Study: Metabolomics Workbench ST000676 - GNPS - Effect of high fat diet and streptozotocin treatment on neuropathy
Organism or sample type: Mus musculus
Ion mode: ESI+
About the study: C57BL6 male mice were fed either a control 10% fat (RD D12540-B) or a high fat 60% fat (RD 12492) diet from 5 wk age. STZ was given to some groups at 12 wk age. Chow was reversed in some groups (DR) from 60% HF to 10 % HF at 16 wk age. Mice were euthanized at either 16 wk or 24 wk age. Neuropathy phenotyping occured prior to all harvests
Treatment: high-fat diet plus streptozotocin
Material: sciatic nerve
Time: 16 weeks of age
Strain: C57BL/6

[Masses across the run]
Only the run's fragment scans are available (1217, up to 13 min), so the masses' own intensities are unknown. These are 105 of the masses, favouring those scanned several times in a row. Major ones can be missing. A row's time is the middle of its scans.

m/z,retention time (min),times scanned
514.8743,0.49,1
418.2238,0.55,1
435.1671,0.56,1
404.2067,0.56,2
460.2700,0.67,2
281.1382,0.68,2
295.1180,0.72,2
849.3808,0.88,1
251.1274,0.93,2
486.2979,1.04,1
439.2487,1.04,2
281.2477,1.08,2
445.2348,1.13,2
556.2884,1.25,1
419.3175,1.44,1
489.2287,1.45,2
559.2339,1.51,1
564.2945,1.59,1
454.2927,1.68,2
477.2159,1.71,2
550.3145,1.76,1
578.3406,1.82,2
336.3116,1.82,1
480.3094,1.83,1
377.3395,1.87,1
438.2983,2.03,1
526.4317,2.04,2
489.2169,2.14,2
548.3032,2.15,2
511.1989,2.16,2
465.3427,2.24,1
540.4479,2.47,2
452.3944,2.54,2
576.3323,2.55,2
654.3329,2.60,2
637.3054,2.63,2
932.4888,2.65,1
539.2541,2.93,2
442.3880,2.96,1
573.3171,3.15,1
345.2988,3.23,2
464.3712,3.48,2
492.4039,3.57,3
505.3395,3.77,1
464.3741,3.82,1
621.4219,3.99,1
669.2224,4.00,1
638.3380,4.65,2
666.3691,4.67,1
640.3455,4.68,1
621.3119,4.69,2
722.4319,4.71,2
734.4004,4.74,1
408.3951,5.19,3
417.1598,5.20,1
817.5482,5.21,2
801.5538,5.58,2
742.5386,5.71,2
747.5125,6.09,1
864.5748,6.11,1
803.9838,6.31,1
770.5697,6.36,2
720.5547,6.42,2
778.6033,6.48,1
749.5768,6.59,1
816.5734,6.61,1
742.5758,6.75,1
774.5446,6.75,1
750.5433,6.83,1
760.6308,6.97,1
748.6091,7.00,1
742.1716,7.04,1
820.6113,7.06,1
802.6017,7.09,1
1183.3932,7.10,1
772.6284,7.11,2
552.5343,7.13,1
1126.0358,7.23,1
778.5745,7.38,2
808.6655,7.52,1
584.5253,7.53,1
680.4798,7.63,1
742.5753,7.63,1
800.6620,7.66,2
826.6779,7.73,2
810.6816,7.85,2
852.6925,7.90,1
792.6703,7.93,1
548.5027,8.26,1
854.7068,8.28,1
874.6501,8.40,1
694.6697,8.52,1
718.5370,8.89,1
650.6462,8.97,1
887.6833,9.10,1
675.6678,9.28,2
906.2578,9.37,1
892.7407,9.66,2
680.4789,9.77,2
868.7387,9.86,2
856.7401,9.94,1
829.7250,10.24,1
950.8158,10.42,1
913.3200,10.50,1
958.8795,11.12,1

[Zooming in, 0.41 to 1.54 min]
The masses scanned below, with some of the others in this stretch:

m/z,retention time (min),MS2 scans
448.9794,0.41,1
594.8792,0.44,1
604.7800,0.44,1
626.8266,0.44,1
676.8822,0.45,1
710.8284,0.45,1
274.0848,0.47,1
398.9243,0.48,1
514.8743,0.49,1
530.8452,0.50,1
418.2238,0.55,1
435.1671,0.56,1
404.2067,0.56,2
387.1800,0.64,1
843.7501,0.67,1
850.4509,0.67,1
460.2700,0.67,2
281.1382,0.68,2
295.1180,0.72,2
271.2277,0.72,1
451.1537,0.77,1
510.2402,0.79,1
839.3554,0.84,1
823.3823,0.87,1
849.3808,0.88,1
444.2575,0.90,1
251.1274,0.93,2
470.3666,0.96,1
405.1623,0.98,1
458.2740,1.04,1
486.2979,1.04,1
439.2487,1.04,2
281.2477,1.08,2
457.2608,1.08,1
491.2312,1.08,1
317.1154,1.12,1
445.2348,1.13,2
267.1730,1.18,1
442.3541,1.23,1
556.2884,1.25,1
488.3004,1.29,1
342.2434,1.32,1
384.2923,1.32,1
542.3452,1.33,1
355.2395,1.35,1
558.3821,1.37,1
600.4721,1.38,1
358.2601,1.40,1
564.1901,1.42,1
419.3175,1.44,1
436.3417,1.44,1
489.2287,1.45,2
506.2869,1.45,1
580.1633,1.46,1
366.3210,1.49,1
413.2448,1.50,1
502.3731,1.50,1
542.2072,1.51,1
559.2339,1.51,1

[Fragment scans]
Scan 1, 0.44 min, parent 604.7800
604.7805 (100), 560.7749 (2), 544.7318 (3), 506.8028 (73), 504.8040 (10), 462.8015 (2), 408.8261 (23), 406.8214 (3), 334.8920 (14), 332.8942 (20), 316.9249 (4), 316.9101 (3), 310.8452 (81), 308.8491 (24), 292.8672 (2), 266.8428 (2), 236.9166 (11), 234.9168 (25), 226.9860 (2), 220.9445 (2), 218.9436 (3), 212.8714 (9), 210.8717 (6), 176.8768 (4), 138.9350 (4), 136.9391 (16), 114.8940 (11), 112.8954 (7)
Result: Likely inorganic or metal-containing ion. Confidence 0.80.

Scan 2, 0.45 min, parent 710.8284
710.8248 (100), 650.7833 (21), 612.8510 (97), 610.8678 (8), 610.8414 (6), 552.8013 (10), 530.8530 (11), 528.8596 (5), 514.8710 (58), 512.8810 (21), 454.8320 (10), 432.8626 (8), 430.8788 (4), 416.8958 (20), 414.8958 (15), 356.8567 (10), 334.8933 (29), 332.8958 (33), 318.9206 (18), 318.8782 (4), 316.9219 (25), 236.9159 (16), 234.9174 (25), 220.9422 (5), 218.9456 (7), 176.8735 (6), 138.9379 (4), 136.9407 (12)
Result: Reads as salt cluster ion (C9H13O20PNa7K2+). Confidence 0.53.

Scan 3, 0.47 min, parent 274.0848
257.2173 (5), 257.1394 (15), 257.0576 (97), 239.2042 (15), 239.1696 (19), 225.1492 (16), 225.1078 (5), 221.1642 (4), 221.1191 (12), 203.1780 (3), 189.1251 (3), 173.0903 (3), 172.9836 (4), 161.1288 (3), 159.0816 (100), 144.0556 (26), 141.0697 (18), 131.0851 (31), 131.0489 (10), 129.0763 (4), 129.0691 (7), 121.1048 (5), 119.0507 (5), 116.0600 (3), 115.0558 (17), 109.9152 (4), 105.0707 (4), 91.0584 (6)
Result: Losses from the precursor: NH3 to 257.0576. Ranked ion formulas (unconfirmed): C10H16N3O4S+, score 0.53; C10H13FN3O5+, score 0.11. The first would be C10H15N3O4S as [M+H]+. If C10H16N3O4S+: assigned ions: 257.0576 C10H13N2O4S+, 144.0556 C8H6N3+, 131.0489 C9H7O+, 105.0707 C8H9+, 91.0584 C4H11S+.

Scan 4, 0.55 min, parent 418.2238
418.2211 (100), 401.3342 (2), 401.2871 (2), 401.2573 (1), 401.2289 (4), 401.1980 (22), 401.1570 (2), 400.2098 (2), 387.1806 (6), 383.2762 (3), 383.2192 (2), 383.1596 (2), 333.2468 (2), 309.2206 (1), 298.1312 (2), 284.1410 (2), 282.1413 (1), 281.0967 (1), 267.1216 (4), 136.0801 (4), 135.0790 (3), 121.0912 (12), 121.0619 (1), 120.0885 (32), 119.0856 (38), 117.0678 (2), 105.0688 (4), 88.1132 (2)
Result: Best ion formula, uncertain: C23H32NO6+. The call may need more than this one scan.

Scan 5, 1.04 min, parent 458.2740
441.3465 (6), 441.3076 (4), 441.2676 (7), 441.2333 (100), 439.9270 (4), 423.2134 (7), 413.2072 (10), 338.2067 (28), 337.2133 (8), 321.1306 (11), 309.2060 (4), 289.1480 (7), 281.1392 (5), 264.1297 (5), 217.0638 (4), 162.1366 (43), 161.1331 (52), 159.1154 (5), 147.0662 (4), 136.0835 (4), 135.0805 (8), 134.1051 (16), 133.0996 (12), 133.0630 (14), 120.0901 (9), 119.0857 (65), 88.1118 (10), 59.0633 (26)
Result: Small ions: 161.1331 C12H17+, 119.0857 C9H11+, 88.1118 C5H14N+.

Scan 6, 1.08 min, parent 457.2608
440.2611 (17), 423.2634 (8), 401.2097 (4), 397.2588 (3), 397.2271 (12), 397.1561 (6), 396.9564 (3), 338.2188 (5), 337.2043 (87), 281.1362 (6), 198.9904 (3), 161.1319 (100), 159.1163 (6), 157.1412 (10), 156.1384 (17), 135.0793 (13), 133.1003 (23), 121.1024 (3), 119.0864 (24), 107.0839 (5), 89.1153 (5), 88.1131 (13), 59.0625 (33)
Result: Small ions: 161.1319 C12H17+, 159.1163 C12H15+, 156.1384 C9H18NO+, 133.1003 C10H13+.

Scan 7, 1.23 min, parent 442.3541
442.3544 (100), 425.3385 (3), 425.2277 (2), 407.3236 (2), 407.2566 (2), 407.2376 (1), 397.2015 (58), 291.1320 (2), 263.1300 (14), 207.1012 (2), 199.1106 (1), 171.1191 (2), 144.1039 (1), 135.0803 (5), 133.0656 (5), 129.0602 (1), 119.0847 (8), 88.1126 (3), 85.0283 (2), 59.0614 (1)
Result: Small ions: 119.0847 C9H11+, 88.1126 C5H14N+.

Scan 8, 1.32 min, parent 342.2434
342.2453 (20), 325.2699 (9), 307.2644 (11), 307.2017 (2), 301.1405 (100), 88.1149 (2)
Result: Best ion formula, uncertain: C22H32NO2+. This ion alone may not settle the call. Some main peaks are unassigned, so the spectrum may be mixed.

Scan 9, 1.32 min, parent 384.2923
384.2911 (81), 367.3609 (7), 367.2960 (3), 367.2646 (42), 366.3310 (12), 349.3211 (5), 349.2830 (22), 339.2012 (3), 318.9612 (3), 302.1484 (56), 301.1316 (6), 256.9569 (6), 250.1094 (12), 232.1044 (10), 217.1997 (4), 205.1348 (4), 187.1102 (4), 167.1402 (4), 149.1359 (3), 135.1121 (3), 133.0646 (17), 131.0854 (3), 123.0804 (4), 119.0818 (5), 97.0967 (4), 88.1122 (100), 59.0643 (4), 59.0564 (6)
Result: Losses from the precursor: NH3 to 367.2646. Small ions: 88.1122 C5H14N+.

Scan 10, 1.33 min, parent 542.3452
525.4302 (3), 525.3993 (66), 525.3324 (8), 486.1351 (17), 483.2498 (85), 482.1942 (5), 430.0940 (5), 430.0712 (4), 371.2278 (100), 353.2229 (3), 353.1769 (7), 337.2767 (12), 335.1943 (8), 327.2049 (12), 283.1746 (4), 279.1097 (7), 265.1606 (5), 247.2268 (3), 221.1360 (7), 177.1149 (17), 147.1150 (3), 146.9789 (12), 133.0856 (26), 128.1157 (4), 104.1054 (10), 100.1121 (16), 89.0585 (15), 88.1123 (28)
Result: Small ions: 100.1121 C6H14N+, 89.0585 C4H9O2+, 88.1123 C5H14N+.

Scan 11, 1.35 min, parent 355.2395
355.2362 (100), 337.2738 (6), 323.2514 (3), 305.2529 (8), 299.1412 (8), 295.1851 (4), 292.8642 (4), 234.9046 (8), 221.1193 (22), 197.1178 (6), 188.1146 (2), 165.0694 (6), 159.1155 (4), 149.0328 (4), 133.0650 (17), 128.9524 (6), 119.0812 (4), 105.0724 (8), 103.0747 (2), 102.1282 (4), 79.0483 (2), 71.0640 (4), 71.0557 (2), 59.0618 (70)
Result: Best ion formula, uncertain: C22H31N2O2+. This ion alone may not settle the call.

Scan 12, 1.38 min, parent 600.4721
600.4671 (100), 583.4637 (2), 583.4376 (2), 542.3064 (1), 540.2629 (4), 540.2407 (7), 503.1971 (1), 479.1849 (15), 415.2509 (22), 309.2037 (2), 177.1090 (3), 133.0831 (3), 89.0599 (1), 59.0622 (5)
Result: Best ion formula, uncertain: C30H66NO10+. A better scan would help confirm this.

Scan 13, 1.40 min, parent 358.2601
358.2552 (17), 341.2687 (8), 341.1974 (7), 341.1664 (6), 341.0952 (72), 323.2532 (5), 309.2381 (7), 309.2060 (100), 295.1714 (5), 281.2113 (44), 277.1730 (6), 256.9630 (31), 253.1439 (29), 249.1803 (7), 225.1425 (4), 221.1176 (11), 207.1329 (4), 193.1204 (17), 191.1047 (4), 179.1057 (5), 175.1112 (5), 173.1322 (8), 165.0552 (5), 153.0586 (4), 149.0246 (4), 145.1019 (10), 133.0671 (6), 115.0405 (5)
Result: Small ions: 145.1019 C11H13+.

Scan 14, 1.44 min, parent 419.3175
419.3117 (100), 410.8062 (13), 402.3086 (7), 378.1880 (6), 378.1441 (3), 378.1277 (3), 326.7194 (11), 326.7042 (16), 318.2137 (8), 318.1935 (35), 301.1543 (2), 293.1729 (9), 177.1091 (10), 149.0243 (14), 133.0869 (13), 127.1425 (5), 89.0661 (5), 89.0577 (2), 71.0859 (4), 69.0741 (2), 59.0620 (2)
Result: Best ion formula, uncertain: C26H43O4+. A better scan would help confirm this.

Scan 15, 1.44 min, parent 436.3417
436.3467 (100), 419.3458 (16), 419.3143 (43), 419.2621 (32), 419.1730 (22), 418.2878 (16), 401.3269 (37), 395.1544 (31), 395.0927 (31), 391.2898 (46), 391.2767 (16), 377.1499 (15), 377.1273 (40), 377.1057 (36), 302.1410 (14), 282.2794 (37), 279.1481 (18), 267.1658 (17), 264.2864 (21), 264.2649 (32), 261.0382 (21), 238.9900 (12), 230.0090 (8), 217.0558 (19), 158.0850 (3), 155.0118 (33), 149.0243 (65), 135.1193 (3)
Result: Best ion formula, uncertain: C26H46NO4+.

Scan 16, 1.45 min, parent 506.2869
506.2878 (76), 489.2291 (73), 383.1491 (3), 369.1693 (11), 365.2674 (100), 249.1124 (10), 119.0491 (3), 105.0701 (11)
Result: Best ion formula, uncertain: C24H45NO8P+. Confidence 0.69. Likely class: Glycerophospholipids.
Assigned peaks: 506.2878 C24H45NO8P+ precursor | 365.2674 C22H37O4+ | 249.1124 C14H17O4+ | 105.0701 C8H9+

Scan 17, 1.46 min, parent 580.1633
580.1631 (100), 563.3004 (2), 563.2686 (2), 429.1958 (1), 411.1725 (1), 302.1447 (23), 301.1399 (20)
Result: Ranked ion formulas (unconfirmed): C24H31NNaO14+, score 0.08.

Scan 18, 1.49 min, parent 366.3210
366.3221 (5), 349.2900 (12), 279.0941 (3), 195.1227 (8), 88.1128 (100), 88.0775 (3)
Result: Best ion formula, uncertain: C19H44NO5+. Confidence 0.55.
Assigned peaks: 366.3221 C19H44NO5+ precursor | 195.1227 C8H19O5+

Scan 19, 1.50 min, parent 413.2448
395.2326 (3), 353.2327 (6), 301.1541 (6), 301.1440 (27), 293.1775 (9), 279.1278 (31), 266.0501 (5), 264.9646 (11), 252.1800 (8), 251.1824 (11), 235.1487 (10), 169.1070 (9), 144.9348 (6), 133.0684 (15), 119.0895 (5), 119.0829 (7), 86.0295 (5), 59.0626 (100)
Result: Best ion formula, uncertain: C24H33N2O4+. This ion alone may not settle the call.

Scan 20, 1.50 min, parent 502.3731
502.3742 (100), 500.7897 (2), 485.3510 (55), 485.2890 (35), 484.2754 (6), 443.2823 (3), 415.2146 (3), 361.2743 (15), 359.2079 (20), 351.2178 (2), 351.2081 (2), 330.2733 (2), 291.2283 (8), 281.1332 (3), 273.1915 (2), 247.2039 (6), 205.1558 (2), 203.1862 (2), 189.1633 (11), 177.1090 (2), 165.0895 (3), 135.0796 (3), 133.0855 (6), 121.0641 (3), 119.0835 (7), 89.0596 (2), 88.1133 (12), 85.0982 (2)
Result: Best ion formula, uncertain: C27H52NO7+. A better scan would help confirm this.

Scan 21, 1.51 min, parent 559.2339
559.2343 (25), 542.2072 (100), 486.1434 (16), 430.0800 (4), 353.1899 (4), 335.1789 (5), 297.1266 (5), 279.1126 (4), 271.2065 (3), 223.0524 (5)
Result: Losses from the precursor: NH3 to 542.2072.

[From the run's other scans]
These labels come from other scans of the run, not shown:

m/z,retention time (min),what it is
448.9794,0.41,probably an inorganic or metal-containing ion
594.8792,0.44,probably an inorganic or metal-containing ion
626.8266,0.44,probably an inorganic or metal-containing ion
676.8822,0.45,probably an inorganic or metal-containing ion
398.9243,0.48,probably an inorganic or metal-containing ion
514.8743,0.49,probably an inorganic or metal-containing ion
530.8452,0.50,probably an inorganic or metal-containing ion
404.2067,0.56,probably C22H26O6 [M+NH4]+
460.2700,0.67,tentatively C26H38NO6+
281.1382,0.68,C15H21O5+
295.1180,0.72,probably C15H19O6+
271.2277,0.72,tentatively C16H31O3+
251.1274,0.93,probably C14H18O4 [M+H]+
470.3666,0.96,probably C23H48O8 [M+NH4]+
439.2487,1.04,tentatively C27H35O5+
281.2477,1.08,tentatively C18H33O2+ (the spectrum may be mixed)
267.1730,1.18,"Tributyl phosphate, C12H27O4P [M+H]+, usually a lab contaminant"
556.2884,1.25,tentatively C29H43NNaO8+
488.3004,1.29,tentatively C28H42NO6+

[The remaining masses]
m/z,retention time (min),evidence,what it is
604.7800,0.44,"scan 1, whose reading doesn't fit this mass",not assigned
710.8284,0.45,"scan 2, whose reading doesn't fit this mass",not assigned
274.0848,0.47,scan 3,not assigned
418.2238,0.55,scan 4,tentatively C23H32NO6+
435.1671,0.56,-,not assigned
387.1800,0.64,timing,probably [M+H]+ of the molecule that gives 404.2067 (C22H26O6)
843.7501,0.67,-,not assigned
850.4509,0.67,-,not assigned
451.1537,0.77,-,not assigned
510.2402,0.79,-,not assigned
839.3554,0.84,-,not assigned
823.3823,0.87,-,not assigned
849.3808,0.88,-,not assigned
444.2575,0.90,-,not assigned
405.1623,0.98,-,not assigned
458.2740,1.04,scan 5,not assigned
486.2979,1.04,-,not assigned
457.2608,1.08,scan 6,not assigned
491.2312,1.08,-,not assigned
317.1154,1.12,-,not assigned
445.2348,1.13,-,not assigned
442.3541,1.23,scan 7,not assigned
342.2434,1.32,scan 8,tentatively C22H32NO2+ (the spectrum may be mixed)
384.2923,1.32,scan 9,not assigned
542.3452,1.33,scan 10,not assigned
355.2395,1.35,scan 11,tentatively C22H31N2O2+
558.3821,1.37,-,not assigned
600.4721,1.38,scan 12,"tentatively C30H66NO10+, in a PEG-type series, so probably a contaminant"
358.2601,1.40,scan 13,not assigned
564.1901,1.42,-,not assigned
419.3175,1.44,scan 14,tentatively C26H43O4+
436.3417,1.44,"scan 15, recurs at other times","tentatively C26H46NO4+ (perhaps background, or a peak's tail)"
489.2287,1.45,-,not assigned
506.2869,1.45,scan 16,tentatively C24H45NO8P+
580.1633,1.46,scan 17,not assigned
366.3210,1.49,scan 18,tentatively C19H44NO5+
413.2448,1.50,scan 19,tentatively C24H33N2O4+
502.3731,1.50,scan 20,"tentatively C27H52NO7+, in a PEG-type series, so probably a contaminant"
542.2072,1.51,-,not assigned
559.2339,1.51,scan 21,not assigned

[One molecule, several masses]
- At 0.56 min, 2 masses probably come from one molecule, C22H26O6: 404.2067 [M+NH4]+ and 387.1800 [M+H]+.